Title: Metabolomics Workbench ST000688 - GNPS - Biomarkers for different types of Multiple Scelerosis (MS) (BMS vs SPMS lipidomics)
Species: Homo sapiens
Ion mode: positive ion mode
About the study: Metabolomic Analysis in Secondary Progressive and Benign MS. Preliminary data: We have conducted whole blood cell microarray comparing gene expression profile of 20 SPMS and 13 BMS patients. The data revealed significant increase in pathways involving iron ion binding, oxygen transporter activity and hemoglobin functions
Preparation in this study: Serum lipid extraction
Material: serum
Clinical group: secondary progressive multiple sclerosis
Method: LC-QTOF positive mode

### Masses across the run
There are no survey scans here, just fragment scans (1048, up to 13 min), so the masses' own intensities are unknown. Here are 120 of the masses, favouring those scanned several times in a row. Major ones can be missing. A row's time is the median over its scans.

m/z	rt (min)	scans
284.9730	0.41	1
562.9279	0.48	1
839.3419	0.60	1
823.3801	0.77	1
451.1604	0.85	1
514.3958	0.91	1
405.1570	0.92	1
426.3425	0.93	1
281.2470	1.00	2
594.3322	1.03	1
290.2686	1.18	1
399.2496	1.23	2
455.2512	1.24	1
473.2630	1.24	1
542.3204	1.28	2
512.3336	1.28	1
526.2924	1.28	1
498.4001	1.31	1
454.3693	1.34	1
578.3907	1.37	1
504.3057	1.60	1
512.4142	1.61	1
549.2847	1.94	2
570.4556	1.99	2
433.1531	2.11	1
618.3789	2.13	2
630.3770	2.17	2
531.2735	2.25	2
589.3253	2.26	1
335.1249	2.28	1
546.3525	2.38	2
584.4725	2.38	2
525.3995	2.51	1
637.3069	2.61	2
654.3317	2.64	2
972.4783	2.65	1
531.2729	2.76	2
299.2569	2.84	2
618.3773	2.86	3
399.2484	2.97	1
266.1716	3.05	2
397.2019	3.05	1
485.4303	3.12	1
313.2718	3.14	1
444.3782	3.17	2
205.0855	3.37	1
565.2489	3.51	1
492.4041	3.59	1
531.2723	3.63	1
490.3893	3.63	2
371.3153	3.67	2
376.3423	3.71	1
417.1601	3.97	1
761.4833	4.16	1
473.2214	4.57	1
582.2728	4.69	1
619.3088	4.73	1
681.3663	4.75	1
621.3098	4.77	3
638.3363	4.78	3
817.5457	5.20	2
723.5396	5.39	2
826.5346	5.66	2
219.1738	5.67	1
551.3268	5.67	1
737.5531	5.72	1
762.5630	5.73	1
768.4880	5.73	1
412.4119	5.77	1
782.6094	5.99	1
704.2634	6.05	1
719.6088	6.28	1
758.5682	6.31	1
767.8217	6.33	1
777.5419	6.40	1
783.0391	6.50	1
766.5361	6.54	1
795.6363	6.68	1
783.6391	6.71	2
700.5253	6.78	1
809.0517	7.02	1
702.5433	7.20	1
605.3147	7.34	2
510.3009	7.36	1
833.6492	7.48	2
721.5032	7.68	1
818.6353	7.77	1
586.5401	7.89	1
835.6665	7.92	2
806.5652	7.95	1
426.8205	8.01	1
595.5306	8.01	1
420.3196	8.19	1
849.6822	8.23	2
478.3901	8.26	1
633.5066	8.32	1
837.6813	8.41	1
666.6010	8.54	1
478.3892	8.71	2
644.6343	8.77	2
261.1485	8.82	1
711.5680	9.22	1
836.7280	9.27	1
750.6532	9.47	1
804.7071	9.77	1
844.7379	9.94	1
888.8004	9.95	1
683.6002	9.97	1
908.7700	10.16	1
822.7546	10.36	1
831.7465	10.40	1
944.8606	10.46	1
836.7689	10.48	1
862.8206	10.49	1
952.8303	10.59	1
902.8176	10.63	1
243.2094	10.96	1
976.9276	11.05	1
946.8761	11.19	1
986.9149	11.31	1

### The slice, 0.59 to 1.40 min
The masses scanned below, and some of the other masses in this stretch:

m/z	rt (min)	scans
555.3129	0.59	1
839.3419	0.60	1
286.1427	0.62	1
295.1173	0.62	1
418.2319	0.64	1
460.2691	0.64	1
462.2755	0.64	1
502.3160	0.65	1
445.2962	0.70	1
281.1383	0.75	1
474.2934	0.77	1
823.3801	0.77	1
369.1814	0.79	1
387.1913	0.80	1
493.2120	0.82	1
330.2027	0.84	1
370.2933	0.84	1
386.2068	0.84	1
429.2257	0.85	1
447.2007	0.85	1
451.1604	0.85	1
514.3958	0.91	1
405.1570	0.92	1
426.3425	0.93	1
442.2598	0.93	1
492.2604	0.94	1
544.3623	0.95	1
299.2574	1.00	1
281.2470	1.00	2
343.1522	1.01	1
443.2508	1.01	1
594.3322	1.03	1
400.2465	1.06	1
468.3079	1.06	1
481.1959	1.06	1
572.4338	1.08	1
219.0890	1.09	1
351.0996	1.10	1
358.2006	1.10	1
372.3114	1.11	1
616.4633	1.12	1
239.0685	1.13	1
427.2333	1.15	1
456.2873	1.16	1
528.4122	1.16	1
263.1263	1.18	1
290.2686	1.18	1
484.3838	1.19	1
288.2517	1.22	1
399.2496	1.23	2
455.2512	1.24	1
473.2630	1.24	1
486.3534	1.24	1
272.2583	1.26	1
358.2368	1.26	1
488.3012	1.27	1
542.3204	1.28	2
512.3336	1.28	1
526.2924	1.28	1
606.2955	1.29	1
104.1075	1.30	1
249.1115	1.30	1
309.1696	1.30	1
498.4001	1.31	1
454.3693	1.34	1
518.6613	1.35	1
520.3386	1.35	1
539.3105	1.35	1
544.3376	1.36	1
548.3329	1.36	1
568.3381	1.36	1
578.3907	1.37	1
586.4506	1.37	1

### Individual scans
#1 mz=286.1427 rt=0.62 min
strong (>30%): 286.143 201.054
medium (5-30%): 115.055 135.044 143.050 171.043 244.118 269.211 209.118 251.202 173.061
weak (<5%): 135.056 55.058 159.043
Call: Low-mass fragments fit 115.055 C9H7+. Candidate ion formulas, none certain: C10H25NO6P+ 0.08. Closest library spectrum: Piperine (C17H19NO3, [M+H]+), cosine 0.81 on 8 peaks; too weak to name it.

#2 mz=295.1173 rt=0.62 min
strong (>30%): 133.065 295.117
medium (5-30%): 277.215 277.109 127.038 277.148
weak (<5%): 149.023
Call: Tentative composition C15H19O6+. A better scan would help confirm this. Confidence 0.75.
Fragment ions: 295.117 precursor; 277.109 C15H17O5+; 149.023 C8H5O3+; 133.065 C9H9O+; 127.038 C6H7O3+

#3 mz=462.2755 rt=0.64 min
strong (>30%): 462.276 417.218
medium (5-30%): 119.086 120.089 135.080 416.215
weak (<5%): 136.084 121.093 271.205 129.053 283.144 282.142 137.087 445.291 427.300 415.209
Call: Losses from the precursor: C2H7N to 417.218. Low-mass fragments fit 119.086 C9H11+. Candidate ion formulas, none certain: C28H36N3O3+ 0.15.

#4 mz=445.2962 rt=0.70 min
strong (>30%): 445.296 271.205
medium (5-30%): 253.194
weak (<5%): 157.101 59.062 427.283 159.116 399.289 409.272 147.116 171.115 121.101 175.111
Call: Ion C27H41O5+, likely [M+H]+ of C27H40O5; structure open. Confidence 0.95. Class: Steroids and steroid derivatives.
Fragment ions: 445.296 precursor; 427.283 C27H39O4+; 409.272 C27H37O3+; 399.289 C26H39O3+; 271.205 C19H27O+; 253.194 C19H25+; 175.111 C12H15O+; 159.116 C12H15+; 157.101 C12H13+; 147.116 C11H15+; 121.101 C9H13+

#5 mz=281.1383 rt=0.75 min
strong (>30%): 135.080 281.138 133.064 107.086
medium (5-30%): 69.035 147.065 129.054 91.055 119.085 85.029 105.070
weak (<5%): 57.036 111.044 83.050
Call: The ion is C15H21O5+. Confidence 0.99.
Fragment ions: 281.138 precursor; 147.065 C6H11O4+; 135.080 C9H11O+; 133.064 C9H9O+; 129.054 C6H9O3+; 119.085 C9H11+; 111.044 C6H7O2+; 107.086 C8H11+; 105.070 C8H9+; 91.055 C7H7+; 85.029 C4H5O2+; 83.050 C5H7O+

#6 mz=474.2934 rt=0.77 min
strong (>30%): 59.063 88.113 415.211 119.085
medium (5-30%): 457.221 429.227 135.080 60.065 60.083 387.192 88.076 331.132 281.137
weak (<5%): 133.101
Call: Low-mass fragments fit 119.085 C9H11+, 88.113 C5H14N+, 88.076 C4H10NO+.

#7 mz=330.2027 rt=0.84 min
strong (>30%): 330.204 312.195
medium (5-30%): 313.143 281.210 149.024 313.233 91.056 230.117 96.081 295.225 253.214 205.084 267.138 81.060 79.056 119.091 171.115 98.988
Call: Tentative composition C18H29NNaO3+. Confidence 0.66.
Fragment ions: 330.204 precursor; 312.195 C18H27NNaO2+; 281.210 C17H29O3+; 230.117 C12H17NNaO2+; 149.024 C8H5O3+; 96.081 C6H10N+

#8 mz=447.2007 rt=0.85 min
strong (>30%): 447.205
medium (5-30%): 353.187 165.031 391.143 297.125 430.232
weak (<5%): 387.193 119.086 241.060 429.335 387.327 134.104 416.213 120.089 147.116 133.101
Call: Low-mass fragments fit 133.101 C10H13+, 119.086 C9H11+.

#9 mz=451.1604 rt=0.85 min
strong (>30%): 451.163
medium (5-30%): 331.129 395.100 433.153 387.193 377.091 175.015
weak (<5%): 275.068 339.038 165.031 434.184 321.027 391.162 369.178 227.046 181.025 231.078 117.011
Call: Losses from the precursor: C4H8 to 395.100. Candidate ion formulas, none certain: C21H28N2O7P+ 0.17.

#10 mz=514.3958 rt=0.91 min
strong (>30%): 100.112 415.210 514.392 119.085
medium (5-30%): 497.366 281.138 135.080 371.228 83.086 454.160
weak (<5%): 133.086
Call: Low-mass fragments fit 119.085 C9H11+, 100.112 C6H14N+, 83.086 C6H11+.

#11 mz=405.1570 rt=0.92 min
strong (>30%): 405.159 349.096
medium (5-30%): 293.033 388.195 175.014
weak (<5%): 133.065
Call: Losses from the precursor: C4H8 to 349.096. Candidate ion formulas, none certain: C20H26N2O5P+ 0.09.

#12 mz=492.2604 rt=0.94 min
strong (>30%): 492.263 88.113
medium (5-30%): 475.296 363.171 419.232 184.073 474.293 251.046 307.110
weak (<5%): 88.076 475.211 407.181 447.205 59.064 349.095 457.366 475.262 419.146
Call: Low-mass fragments fit 88.113 C5H14N+, 88.076 C4H10NO+.

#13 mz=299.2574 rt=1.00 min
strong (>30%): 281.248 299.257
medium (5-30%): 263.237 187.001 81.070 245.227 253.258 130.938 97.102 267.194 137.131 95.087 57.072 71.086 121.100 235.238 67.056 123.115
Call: Ion C18H35O3+, likely [M+H]+ of C18H34O3; structure open. Confidence 0.96.
Fragment ions: 299.257 precursor; 281.248 C18H33O2+; 263.237 C18H31O+; 245.227 C18H29+; 97.102 C7H13+; 95.087 C7H11+; 81.070 C6H9+; 71.086 C5H11+
Chance of each structure for C18H34O3 [M+H]+: 0.16 10-Oxooctadecanoic acid, CCCCCCCCC(=O)CCCCCCCCC(=O)O; 0.07 FA 18:1+1O, CCCCCCCCC1OC1CCCCCCCC(=O)O; 0.04 9-Oxooctadecanoic acid, CCCCCCCCCC(=O)CCCCCCCC(=O)O; 0.04 8-oxo-octadecanoic acid, CCCCCCCCCCC(=O)CCCCCCC(=O)O; 0.69 none of these

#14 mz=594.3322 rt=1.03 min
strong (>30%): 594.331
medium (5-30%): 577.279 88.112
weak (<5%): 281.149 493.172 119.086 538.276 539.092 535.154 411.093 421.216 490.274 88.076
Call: Low-mass fragments fit 119.086 C9H11+, 88.112 C5H14N+.

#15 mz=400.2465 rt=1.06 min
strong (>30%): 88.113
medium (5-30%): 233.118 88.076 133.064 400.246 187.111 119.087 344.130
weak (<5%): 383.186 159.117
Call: Tentative composition C22H35NNaO4+. Another ion of the same compound would help confirm this. Confidence 0.67.
Fragment ions: 400.246 precursor; 233.118 C14H17O3+; 187.111 C13H15O+; 159.117 C12H15+; 133.064 C9H9O+; 88.113 C5H14N+; 88.076 C4H10NO+

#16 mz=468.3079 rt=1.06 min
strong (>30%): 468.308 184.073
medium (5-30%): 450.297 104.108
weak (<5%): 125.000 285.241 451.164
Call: LPC 14:0, C22H46NO7P, [M+H]+; lysophosphatidylcholine by its class-specific fragments.
Fragment ions: 468.308 precursor; 450.297 C22H45NO6P+; 285.241 C17H33O3+; 184.073 C5H15NO4P+; 125.000 C2H6O4P+; 104.108 C5H14NO+

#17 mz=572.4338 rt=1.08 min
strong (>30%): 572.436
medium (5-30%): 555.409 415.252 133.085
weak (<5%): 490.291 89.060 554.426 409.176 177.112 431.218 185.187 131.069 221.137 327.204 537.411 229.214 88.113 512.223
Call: [M+NH4]+ of C28H58O10; a weak lead is CCCCCCCCCCOCCOCCOCCOCCOCCOCCOCCOCCOCCO or something close to it. Confidence 0.50. Class: Organooxygen compounds.
Fragment ions: 572.436 precursor; 555.409 C28H59O10+; 554.426 C28H60NO9+; 415.252 C18H39O10+; 177.112 C8H17O4+; 133.085 C6H13O3+; 89.060 C4H9O2+

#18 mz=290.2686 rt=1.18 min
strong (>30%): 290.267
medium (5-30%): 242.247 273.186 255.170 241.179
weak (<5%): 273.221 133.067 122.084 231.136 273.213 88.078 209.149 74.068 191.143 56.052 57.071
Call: Tentative composition C16H36NO3+.

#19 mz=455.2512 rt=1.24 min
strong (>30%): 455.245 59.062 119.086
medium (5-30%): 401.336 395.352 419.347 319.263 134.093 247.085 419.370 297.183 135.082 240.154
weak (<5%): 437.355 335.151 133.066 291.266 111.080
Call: Low-mass fragments fit 119.086 C9H11+.

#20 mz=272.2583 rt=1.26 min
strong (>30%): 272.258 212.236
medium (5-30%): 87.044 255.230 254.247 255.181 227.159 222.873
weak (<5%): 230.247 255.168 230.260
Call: Tentative composition C16H34NO2+. Another ion of the same compound would help confirm this. Confidence 0.78.
Fragment ions: 272.258 precursor; 254.247 C16H32NO+; 230.247 C14H32NO+; 212.236 C14H30N+; 87.044 C4H7O2+

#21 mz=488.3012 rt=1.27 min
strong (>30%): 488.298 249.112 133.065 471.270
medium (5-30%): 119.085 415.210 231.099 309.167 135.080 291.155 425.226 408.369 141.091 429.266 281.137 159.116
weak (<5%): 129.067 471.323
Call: Tentative composition C28H42NO6+. Confidence 0.89.
Fragment ions: 488.298 precursor; 429.266 C26H37O5+; 415.210 C24H31O6+; 281.137 C15H21O5+; 249.112 C14H17O4+; 159.116 C12H15+; 141.091 C8H13O2+; 135.080 C9H11O+; 133.065 C9H9O+; 119.085 C9H11+

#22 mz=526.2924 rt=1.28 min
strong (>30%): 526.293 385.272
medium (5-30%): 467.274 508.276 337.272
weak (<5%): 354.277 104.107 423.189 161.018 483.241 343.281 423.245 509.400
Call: [M+H]+ of LPE 22:6, C27H44NO7P (rule-based lipid annotation).
Fragment ions: 526.293 precursor; 385.272 C25H37O3+; 337.272 C21H37O3+

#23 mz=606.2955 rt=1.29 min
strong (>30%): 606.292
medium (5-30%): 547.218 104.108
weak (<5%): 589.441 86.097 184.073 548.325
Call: Tentatively the lipid LPC 22:6 (C30H50NO7P, [M+K]+). Another ion of the same compound would help confirm this. Confidence 0.63.
Fragment ions: 606.292 precursor; 547.218 C27H41KO7P+; 104.108 C5H14NO+; 86.097 C5H12N+

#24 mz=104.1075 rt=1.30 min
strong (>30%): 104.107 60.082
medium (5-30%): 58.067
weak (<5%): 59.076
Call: The ion is C5H14NO+. A better scan would help confirm this.

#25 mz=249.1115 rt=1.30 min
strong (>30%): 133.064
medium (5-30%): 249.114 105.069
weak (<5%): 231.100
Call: The ion is C14H17O4+. Confidence 1.00.
Fragment ions: 249.114 precursor; 231.100 C14H15O3+; 133.064 C9H9O+; 105.069 C8H9+

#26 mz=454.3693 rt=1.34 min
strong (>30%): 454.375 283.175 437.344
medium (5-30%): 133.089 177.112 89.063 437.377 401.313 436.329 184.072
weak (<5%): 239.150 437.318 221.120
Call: The ion is C23H52NO7+. Confidence 1.00. Class: Organooxygen compounds.
Fragment ions: 454.375 precursor; 437.344 C23H49O7+; 283.175 C12H27O7+; 239.150 C10H23O6+; 177.112 C8H17O4+

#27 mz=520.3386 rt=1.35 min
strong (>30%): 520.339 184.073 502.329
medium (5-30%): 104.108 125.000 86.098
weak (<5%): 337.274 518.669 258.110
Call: LPC 18:2, C26H50NO7P, [M+H]+; lysophosphatidylcholine by its class-specific fragments. The chain is known only by its carbons and double bonds.
Fragment ions: 520.339 precursor; 502.329 C26H49NO6P+; 337.274 C21H37O3+; 258.110 C8H21NO6P+; 184.073 C5H15NO4P+; 125.000 C2H6O4P+

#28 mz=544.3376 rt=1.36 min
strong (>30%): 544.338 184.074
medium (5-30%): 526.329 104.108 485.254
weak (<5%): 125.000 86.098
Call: lysophosphatidylcholine; LPC 20:4; C28H50NO7P; [M+H]+. The chain is known only by its carbons and double bonds.
Fragment ions: 544.338 precursor; 526.329 C28H49NO6P+; 184.074 C5H15NO4P+; 125.000 C2H6O4P+; 104.108 C5H14NO+

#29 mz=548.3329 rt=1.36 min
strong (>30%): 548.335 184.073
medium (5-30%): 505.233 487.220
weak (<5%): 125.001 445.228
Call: Tentative composition C27H51NO8P+. Confidence 0.82.
Fragment ions: 548.335 precursor; 184.073 C5H15NO4P+

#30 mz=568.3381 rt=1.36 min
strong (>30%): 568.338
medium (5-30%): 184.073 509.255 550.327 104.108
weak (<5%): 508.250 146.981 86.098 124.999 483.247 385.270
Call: Elutes with scan 23, and together they fit one molecule, C30H50NO7P, as [M+K]+ there and [M+H]+ here. Tentatively the lipid LPC 22:6 (C30H50NO7P, [M+H]+). Confidence 0.55.
Fragment ions: 568.338 precursor; 550.327 C30H49NO6P+; 385.270 C18H42O6P+; 184.073 C5H15NO4P+; 124.999 C2H6O4P+; 104.108 C5H14NO+

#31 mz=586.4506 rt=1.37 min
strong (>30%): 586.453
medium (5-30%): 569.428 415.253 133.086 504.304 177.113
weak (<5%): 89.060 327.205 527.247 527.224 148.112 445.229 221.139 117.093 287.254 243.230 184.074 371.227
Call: Ion C29H64NO10+, likely [M+NH4]+ of C29H60O10; structure open. Confidence 0.92. Class: Organooxygen compounds.
Fragment ions: 586.453 precursor; 569.428 C29H61O10+; 415.253 C18H39O10+; 371.227 C16H35O9+; 221.139 C10H21O5+; 177.113 C8H17O4+; 133.086 C6H13O3+; 89.060 C4H9O2+
Chance of each structure for C29H60O10 [M+NH4]+: 0.24 CCCCCCCCCCCOCCOCCOCCOCCOCCOCCOCCOCCOCCO; 0.05 CCCCCCCCCC(C)OCCOCCOCCOCCOCCOCCOCCOCCOCCO (in silico); 0.71 none of these

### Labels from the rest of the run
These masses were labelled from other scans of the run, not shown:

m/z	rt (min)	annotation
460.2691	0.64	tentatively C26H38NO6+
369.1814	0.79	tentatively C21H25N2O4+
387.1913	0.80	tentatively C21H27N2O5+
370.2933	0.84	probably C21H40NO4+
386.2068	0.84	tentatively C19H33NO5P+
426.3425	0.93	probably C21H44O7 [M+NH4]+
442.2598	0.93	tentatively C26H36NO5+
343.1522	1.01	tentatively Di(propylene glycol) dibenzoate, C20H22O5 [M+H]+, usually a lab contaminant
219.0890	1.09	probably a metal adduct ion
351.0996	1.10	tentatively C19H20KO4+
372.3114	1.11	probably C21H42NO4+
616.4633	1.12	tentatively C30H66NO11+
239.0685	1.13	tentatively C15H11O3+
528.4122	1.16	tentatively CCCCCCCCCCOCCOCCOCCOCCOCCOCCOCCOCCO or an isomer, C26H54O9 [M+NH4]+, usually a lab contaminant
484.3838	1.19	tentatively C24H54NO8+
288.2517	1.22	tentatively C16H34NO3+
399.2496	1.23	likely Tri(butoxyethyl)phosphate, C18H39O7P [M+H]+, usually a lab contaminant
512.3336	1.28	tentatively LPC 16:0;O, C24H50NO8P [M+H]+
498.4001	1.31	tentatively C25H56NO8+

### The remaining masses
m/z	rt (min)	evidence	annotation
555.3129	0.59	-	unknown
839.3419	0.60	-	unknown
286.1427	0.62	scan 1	unknown
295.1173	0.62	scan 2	tentatively C15H19O6+
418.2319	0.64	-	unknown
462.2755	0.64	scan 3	unknown
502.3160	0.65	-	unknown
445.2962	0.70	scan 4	probably C27H40O5 [M+H]+
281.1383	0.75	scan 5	C15H21O5+
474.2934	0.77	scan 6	unknown
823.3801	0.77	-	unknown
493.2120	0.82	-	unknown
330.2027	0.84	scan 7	tentatively C18H29NNaO3+
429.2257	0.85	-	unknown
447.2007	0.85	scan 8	unknown
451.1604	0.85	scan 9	unknown
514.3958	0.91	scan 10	unknown
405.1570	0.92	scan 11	unknown
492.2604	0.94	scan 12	unknown
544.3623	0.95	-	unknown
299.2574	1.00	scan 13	probably C18H34O3 [M+H]+
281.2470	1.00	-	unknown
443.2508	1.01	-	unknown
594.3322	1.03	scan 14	unknown
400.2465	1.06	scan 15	tentatively C22H35NNaO4+
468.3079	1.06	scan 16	LPC 14:0, C22H46NO7P [M+H]+
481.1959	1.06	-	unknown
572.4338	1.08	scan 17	tentatively CCCCCCCCCCOCCOCCOCCOCCOCCOCCOCCOCCOCCO or an isomer, C28H58O10 [M+NH4]+, usually a lab contaminant
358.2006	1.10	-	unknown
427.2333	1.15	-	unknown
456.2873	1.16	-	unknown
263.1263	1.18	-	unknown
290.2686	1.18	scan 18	tentatively C16H36NO3+
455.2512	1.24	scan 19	unknown
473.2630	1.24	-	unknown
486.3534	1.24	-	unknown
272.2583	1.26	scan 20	tentatively C16H34NO2+
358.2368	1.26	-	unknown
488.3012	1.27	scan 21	tentatively C28H42NO6+
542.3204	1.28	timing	probably [M+Na]+ of the molecule that gives 520.3386 (LPC 18:2)
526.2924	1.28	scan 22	LPE 22:6, C27H44NO7P [M+H]+
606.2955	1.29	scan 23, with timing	probably [M+K]+ of the molecule that gives 568.3381 (tentatively LPC 22:6)
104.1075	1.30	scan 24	probably C5H14NO+
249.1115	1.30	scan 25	C14H17O4+
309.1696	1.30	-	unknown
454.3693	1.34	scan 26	C23H52NO7+
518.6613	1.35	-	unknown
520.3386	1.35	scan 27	LPC 18:2, C26H50NO7P [M+H]+
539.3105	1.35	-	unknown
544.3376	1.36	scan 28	LPC 20:4, C28H50NO7P [M+H]+
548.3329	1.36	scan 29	tentatively C27H51NO8P+
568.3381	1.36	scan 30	tentatively LPC 22:6, C30H50NO7P [M+H]+
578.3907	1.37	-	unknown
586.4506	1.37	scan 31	probably C29H60O10 [M+NH4]+

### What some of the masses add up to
- At 1.35 min, 2 masses probably come from one molecule, LPC 18:2 (C26H50NO7P): 520.3386 [M+H]+ and 542.3204 [M+Na]+.
- At 1.36 min, 2 masses probably come from one molecule, tentatively LPC 22:6 (C30H50NO7P): 568.3381 [M+H]+ and 606.2955 [M+K]+.